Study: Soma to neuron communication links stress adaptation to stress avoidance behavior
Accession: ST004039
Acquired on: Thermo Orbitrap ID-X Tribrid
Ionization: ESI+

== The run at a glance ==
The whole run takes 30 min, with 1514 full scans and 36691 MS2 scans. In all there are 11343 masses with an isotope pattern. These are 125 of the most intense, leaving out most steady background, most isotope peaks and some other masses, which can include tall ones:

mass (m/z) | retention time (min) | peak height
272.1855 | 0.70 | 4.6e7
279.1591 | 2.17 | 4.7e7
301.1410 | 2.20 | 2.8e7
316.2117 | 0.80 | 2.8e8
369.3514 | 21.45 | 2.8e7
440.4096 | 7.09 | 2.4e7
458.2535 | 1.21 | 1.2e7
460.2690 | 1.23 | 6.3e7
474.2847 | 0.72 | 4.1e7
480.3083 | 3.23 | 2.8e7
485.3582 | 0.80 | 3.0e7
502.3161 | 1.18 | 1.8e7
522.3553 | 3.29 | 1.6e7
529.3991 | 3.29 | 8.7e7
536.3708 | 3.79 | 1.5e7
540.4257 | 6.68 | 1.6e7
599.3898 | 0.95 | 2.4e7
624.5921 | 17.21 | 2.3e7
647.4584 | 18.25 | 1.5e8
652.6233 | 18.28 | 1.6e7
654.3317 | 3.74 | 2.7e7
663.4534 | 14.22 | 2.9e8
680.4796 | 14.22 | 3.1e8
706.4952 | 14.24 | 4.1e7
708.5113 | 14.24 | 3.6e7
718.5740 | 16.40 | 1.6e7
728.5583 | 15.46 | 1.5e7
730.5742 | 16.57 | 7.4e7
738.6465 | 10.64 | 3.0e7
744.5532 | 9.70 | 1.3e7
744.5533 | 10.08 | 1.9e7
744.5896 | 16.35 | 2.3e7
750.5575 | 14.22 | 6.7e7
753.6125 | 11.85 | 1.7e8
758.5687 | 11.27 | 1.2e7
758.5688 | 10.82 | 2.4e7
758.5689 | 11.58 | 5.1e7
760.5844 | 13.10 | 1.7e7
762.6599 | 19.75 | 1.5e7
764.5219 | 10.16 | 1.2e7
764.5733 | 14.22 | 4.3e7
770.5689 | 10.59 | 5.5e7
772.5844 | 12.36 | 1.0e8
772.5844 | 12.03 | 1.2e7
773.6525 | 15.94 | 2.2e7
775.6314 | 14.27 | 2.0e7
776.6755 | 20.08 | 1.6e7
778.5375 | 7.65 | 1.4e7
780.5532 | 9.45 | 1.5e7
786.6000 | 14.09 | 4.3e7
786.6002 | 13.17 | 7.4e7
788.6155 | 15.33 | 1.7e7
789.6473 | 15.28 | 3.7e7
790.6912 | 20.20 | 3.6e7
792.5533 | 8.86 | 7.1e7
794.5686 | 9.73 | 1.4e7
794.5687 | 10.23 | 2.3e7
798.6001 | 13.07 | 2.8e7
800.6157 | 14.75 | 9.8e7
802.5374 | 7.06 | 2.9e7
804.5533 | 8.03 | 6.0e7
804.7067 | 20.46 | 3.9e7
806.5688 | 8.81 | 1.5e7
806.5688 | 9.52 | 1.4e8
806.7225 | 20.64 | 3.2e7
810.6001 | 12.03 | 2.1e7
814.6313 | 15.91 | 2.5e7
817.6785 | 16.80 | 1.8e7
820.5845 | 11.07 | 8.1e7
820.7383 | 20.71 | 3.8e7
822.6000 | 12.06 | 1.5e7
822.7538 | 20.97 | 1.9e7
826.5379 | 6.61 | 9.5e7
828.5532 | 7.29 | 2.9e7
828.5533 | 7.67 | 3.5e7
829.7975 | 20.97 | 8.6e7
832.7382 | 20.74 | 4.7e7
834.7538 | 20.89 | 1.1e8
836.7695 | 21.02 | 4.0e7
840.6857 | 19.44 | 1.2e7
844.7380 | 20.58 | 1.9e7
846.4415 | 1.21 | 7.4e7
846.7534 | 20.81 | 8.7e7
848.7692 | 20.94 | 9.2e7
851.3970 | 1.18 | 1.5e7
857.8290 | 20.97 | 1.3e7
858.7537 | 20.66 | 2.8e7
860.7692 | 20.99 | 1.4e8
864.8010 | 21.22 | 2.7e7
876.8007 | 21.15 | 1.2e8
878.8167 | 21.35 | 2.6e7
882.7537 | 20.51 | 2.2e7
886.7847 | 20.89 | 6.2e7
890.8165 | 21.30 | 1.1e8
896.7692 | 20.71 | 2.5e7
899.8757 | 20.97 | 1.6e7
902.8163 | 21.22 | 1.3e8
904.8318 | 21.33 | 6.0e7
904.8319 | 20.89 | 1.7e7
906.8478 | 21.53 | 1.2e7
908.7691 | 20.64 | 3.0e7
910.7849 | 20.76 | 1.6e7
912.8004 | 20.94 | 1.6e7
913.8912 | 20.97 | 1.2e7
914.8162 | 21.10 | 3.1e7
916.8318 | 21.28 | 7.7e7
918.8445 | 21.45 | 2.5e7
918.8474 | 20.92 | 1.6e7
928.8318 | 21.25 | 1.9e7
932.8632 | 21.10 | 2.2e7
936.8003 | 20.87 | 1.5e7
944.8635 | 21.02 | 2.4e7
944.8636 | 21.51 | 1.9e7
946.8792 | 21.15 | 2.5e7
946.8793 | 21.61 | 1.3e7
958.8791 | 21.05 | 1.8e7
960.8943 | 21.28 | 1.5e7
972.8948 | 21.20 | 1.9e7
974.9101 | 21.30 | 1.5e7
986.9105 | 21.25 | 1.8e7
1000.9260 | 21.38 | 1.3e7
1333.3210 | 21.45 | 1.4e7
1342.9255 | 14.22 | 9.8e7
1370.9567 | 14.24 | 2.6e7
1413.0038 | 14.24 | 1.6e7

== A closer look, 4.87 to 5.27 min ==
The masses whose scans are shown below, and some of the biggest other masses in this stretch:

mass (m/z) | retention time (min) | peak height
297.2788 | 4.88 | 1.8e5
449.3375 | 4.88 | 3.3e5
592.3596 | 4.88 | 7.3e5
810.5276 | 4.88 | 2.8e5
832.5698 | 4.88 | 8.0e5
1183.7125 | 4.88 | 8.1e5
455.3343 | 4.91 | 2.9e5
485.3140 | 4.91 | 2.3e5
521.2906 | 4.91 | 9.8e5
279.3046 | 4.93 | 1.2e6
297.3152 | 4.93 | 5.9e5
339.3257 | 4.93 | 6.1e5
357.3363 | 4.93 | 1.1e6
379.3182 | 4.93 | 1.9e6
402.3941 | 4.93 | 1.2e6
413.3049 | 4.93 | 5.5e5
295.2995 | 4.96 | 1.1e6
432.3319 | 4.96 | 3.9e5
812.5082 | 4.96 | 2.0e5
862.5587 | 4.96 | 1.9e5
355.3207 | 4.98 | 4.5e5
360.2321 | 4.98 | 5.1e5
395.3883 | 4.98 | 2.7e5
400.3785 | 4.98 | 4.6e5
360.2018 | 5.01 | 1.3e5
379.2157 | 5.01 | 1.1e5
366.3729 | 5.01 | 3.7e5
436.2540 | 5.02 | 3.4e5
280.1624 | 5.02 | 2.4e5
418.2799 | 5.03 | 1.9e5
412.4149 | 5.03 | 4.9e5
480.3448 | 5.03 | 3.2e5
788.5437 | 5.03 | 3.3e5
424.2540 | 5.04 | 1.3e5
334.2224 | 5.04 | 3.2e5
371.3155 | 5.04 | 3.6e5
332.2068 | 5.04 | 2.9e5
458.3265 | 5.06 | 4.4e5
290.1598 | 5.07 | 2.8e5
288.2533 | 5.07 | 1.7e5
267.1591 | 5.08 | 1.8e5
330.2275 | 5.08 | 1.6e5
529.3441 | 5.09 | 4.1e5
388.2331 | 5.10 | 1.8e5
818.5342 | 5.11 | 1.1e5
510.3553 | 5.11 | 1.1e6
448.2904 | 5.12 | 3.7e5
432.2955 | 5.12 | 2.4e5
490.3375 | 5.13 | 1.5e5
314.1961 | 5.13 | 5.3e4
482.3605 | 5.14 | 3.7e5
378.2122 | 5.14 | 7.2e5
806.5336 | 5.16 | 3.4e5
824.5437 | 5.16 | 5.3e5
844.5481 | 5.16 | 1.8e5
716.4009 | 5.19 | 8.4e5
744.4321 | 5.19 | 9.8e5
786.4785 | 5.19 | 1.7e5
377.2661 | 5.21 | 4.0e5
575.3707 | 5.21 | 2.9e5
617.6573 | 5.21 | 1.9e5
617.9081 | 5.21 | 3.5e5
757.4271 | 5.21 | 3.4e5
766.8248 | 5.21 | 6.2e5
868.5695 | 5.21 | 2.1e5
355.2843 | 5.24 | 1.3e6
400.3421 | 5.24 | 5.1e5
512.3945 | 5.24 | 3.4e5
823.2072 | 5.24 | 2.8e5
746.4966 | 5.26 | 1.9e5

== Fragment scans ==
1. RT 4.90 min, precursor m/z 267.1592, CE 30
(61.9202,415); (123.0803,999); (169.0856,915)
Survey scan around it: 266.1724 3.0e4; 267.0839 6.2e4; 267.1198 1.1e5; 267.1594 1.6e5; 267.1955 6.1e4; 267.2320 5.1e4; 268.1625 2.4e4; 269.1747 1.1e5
Composition C15H23O4+; not identified further.
Annotated peaks:
- 169.0856 = C9H13O3+ (C6H10O lost)
- 123.0803 = C8H11O+

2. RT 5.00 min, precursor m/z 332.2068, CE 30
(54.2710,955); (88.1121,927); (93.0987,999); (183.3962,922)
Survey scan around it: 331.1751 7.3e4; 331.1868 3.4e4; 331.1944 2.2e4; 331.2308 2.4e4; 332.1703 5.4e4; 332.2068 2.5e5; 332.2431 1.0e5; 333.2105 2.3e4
Best ion formula, uncertain: C16H30NO6+. This scan alone may not settle the call. Some main peaks are unassigned, so the spectrum may be mixed.

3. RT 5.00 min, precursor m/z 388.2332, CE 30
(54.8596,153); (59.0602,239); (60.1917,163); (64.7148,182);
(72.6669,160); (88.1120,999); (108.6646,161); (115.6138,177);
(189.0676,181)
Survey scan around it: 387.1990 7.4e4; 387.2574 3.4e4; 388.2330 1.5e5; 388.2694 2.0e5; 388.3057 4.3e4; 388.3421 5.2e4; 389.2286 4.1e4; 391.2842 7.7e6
Best ion formula, uncertain: C19H34NO7+. This scan alone may not settle the call. Some main peaks are unassigned, so the spectrum may be mixed. The spectrum may be mixed.

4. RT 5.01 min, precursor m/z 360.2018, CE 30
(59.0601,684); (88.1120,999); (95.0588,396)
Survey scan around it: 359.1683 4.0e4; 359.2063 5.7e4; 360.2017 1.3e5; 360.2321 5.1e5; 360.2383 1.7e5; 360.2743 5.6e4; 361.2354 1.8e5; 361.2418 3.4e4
Best ion formula, uncertain: C17H30NO7+. Another ion of the same compound would help confirm this. The spectrum may be mixed.

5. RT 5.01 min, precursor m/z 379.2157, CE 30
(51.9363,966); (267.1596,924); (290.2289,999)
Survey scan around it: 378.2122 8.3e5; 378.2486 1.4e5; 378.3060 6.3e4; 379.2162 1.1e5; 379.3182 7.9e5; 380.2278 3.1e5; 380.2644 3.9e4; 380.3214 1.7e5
Composition C17H32NO8+; not identified further. What was isolated is the M+1 isotope of that ion. The spectrum may be mixed.

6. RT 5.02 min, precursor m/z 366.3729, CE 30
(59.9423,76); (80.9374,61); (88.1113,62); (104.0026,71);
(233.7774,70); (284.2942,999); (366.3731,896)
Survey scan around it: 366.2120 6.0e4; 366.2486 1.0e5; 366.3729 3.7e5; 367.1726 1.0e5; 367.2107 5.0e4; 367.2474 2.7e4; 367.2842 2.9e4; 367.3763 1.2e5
Best ion formula, uncertain: C24H48NO+.
Annotated peaks:
- 366.3731 = precursor
- 284.2942 = C18H38NO+ (C6H10 lost)
- 88.1113 = C5H14N+

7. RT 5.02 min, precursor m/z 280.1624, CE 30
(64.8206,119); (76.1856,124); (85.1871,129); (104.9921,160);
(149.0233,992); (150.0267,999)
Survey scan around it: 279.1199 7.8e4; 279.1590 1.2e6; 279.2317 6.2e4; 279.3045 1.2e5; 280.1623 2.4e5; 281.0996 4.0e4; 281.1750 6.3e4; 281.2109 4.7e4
Composition C16H23O4+; not identified further. What was isolated is the M+1 isotope of that ion.

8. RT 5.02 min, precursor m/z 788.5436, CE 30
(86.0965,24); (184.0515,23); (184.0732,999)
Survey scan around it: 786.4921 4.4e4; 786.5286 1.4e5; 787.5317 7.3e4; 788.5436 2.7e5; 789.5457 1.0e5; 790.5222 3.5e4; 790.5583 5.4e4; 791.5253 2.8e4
Likely the lipid PS 36:2 (C42H78NO10P, [M+H]+).
Annotated peaks:
- 184.0732 = C5H15NO4P+

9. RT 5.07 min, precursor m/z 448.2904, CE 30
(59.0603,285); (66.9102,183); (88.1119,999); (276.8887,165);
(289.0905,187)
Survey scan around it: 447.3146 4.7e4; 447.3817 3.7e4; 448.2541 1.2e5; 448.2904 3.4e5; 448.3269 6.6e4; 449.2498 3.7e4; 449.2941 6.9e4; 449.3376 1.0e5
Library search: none. Formula: undetermined. Small ions: 88.1119 C5H14N+, 59.0603 C2H7N2+.

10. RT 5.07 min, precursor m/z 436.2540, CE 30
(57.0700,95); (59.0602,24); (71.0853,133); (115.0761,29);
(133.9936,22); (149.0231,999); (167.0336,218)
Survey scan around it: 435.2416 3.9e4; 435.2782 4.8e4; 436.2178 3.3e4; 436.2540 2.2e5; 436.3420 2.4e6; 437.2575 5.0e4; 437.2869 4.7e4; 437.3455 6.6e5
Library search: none. Formula: undetermined. Small ions: 71.0853 C5H11+, 57.0700 C4H9+. The spectrum may be mixed.

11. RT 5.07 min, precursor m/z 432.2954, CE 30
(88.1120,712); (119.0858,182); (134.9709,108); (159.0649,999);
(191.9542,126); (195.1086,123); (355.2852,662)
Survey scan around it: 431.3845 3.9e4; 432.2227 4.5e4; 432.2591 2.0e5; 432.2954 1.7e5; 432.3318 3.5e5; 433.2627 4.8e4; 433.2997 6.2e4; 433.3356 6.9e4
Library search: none. Formula: undetermined. Small ions: 159.0649 C7H11O4+, 119.0858 C9H11+, 88.1120 C5H14N+. The spectrum may be mixed.

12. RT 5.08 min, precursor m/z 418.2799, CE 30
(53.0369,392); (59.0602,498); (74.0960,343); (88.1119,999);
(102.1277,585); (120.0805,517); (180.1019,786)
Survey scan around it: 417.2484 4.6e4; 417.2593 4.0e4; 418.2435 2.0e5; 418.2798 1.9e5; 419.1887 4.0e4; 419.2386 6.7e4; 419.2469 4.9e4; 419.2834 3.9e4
Composition C21H40NO7+; not identified further. This scan alone may not settle the call. The spectrum may be mixed.
Annotated peaks:
- 180.1019 = C10H14NO2+
- 120.0805 = C8H10N+
- 102.1277 = C6H16N+
- 88.1119 = C5H14N+
- 74.0960 = C4H12N+

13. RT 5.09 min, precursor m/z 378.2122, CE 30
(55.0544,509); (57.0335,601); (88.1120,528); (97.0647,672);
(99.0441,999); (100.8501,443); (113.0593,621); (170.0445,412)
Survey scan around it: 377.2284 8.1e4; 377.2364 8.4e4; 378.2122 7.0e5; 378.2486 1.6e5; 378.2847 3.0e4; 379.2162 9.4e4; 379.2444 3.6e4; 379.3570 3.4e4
Composition C17H32NO8+; not identified further. This scan alone may not settle the call.
Annotated peaks:
- 170.0445 = C7H8NO4+
- 113.0593 = C6H9O2+
- 99.0441 = C5H7O2+
- 97.0647 = C6H9O+
- 57.0335 = C3H5O+
- 55.0544 = C4H7+

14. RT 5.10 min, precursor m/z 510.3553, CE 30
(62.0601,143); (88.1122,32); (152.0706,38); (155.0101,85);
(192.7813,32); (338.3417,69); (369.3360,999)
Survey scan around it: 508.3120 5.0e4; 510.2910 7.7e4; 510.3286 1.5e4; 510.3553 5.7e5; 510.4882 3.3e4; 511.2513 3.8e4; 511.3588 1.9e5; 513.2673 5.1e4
[M+H]+ of LPE 20:0, C25H52NO7P (rule-based lipid annotation). The spectrum gives chain length, not branching or attachment site.
Annotated peaks:
- 369.3360 = C23H45O3+
- 338.3417 = C22H44NO+
- 155.0101 = C3H8O5P+
- 62.0601 = C2H8NO+

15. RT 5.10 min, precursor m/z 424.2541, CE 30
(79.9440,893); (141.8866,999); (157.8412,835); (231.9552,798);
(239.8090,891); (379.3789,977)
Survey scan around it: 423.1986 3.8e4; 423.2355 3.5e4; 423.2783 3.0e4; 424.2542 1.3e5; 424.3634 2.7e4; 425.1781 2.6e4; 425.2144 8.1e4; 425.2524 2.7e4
Best ion formula, uncertain: C19H38NO9+. Another ion of the same compound would help confirm this. Some main peaks are unassigned, so the spectrum may be mixed.

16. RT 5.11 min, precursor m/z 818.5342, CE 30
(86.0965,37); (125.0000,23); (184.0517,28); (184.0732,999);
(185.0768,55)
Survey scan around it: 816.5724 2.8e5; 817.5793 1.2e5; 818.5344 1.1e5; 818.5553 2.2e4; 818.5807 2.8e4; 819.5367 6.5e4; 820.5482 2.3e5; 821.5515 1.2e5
Lipid PC 38:8;O (C46H76NO9P, [M+H]+); chains and positions are not fixed.
Annotated peaks:
- 184.0732 = C5H15NO4P+

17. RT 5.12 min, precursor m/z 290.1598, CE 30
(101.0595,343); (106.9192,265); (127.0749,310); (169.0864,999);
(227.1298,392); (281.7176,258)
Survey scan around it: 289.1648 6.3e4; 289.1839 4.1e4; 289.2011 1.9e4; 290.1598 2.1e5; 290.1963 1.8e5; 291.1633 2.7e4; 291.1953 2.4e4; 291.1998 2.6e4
Composition C13H24NO6+; not identified further.
Annotated peaks:
- 169.0864 = C9H13O3+
- 127.0749 = C7H11O2+
- 101.0595 = C5H9O2+

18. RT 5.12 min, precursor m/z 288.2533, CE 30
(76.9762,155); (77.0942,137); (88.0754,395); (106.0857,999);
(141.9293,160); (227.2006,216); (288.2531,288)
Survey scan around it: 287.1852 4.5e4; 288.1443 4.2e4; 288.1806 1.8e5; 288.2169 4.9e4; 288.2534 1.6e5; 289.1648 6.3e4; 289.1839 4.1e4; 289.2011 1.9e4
[M+H]+ of C16H33NO3: Lauryl diethanolamide, CCCCCCCCCCCC(=O)N(CCO)CCO, or an isomer much like it. Likely class: Fatty Acyls.
Chance of each structure for C16H33NO3 [M+H]+:
- Lauryl diethanolamide, CCCCCCCCCCCC(=O)N(CCO)CCO, p=0.16
- not listed, p=0.84
Annotated peaks:
- 288.2531 = precursor
- 227.2006 = C14H27O2+ (C2H7NO lost)
- 106.0857 = C4H12NO2+
- 88.0754 = C4H10NO+

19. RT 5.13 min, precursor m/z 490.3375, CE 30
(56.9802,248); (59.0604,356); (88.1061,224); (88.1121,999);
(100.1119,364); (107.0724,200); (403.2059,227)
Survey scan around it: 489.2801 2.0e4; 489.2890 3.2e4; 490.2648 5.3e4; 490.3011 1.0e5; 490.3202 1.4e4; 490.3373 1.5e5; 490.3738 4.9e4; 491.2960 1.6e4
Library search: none. Formula: undetermined. Small ions: 100.1119 C6H14N+, 88.1121 C5H14N+, 59.0604 C2H7N2+. The spectrum may be mixed.

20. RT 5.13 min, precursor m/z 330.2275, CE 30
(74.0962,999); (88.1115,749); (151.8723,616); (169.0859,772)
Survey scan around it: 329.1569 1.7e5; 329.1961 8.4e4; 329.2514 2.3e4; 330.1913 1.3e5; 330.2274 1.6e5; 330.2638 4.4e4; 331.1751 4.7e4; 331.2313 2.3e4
Composition C17H32NO5+; not identified further.
Annotated peaks:
- 169.0859 = C9H13O3+
- 88.1115 = C5H14N+
- 74.0962 = C4H12N+

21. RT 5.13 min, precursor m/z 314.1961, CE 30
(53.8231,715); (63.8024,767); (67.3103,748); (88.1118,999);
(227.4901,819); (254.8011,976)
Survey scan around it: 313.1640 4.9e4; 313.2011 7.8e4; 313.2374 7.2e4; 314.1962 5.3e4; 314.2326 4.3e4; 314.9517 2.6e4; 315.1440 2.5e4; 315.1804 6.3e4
Best ion formula, uncertain: C16H28NO5+. Another ion of the same compound would help confirm this. Some main peaks are unassigned, so the spectrum may be mixed. The spectrum may be mixed.

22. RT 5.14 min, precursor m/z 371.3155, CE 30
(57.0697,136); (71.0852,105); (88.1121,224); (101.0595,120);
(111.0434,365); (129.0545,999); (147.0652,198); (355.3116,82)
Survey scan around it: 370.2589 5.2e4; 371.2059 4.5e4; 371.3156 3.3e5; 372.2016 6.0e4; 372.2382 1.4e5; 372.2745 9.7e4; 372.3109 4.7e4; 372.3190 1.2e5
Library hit: Di(2-ethylhexyl) adipate; C22H42O4; [M+H]+; CCCCC(CC)COC(=O)CCCCC(=O)OCC(CC)CCCC. Isomers are not excluded.
Annotated peaks:
- 147.0652 = C6H11O4+
- 129.0545 = C6H9O3+
- 111.0434 = C6H7O2+
- 101.0595 = C5H9O2+
- 71.0852 = C5H11+
- 57.0697 = C4H9+ (*CCCC)

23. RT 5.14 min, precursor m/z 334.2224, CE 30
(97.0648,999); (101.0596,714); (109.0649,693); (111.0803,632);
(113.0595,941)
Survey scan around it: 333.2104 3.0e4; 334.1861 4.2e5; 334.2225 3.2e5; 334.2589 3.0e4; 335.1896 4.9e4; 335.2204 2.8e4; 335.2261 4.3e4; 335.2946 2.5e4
Composition C16H32NO6+; not identified further.
Chance of each structure for C16H28O6 [M+NH4]+:
- CCCCOC1C(C2COC(C)(C)O2)OC2OC(C)(C)OC21, p=0.18
- not listed, p=0.82
Annotated peaks:
- 113.0595 = C6H9O2+
- 111.0803 = C7H11O+
- 109.0649 = C7H9O+
- 101.0596 = C5H9O2+
- 97.0648 = C6H9O+

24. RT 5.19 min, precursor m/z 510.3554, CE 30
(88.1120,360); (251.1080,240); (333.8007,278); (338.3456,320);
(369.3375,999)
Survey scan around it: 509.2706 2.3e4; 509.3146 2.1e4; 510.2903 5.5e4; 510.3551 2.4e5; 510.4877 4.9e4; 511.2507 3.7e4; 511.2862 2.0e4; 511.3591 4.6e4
LPE 20:0, C25H52NO7P, [M+H]+; lysophosphatidylethanolamine by its class-specific fragments. Branching and the place of the chain on the backbone are not determined.
Annotated peaks:
- 88.1120 = C5H14N+

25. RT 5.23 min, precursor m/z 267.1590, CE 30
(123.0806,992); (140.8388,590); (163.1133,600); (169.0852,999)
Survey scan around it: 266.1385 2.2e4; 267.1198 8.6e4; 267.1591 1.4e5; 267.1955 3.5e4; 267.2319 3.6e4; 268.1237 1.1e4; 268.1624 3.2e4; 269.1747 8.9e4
Composition C15H23O4+; not identified further.
Annotated peaks:
- 169.0852 = C9H13O3+ (C6H10O lost)
- 123.0806 = C8H11O+

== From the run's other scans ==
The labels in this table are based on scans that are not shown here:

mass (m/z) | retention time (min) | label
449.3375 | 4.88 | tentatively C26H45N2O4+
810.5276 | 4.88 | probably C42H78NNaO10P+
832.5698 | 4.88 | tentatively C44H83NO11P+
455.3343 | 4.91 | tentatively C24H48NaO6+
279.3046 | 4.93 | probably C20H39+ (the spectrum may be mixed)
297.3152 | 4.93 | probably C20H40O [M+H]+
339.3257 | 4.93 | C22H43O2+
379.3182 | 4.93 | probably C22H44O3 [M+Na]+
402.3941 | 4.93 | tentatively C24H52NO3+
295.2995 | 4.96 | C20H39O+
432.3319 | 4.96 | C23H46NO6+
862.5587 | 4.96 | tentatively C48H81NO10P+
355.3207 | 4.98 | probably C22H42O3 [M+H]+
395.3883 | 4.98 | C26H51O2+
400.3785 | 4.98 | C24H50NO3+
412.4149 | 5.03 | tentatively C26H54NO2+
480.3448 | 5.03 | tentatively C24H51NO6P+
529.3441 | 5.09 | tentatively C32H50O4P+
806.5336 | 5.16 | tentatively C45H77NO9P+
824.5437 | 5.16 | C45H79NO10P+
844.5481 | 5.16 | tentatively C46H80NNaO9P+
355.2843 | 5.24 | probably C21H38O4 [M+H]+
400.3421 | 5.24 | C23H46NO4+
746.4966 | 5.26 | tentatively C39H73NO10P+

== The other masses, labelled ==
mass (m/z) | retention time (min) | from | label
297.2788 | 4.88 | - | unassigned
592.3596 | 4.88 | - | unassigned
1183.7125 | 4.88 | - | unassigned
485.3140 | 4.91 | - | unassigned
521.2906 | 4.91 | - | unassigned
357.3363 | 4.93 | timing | probably [M+H]+ of the molecule that gives 379.3182 (C22H44O3)
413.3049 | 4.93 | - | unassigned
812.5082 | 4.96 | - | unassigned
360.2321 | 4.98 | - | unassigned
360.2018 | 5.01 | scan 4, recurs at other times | tentatively C17H30NO7+ (the spectrum may be mixed) (perhaps background, or a peak's tail)
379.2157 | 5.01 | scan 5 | perhaps an isotope peak of C17H32NO8+
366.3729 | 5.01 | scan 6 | tentatively C24H48NO+
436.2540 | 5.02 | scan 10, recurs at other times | unassigned (perhaps background, or a peak's tail)
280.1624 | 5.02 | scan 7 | perhaps an isotope peak of C16H23O4+
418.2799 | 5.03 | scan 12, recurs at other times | probably C21H40NO7+ (the spectrum may be mixed) (perhaps background, or a peak's tail)
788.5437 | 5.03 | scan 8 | likely PS 36:2, C42H78NO10P [M+H]+
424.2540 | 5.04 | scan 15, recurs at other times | tentatively C19H38NO9+ (the spectrum may be mixed) (perhaps background, or a peak's tail)
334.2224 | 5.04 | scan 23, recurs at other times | C16H32NO6+ (perhaps background, or a peak's tail)
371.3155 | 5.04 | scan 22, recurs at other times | putatively Di(2-ethylhexyl) adipate, C22H42O4 [M+H]+, usually a lab contaminant (perhaps background, or a peak's tail)
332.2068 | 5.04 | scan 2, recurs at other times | tentatively C16H30NO6+ (the spectrum may be mixed) (perhaps background, or a peak's tail)
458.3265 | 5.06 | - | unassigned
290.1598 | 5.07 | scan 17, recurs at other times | C13H24NO6+ (perhaps background, or a peak's tail)
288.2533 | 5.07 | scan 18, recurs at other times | Lauryl diethanolamide or an isomer, C16H33NO3 [M+H]+, usually a lab contaminant (perhaps background, or a peak's tail)
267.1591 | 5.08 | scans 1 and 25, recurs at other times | C15H23O4+ (perhaps background, or a peak's tail)
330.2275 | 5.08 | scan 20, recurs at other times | C17H32NO5+ (perhaps background, or a peak's tail)
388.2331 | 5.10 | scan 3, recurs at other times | tentatively C19H34NO7+ (the spectrum may be mixed) (perhaps background, or a peak's tail)
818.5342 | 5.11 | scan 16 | PC 38:8;O, C46H76NO9P [M+H]+
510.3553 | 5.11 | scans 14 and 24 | LPE 20:0, C25H52NO7P [M+H]+
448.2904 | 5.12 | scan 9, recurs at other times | unassigned (perhaps background, or a peak's tail)
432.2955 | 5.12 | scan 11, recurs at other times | unassigned (perhaps background, or a peak's tail)
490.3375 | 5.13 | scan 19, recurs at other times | unassigned (perhaps background, or a peak's tail)
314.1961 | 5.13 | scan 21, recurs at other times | tentatively C16H28NO5+ (the spectrum may be mixed) (perhaps background, or a peak's tail)
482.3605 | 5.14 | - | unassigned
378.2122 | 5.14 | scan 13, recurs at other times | probably C17H32NO8+ (perhaps background, or a peak's tail)
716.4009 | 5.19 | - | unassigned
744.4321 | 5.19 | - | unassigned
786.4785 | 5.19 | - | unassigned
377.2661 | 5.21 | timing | probably [M+Na]+ of the molecule that gives 355.2843 (C21H38O4)
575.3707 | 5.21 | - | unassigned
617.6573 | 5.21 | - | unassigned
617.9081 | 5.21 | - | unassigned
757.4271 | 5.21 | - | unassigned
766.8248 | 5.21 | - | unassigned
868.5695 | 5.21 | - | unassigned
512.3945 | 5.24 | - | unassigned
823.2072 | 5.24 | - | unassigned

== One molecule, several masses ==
- At 4.93 min, 2 masses probably come from one molecule, C22H44O3: 379.3182 [M+Na]+ and 357.3363 [M+H]+.
- At 5.24 min, 2 masses probably come from one molecule, C21H38O4: 355.2843 [M+H]+ and 377.2661 [M+Na]+.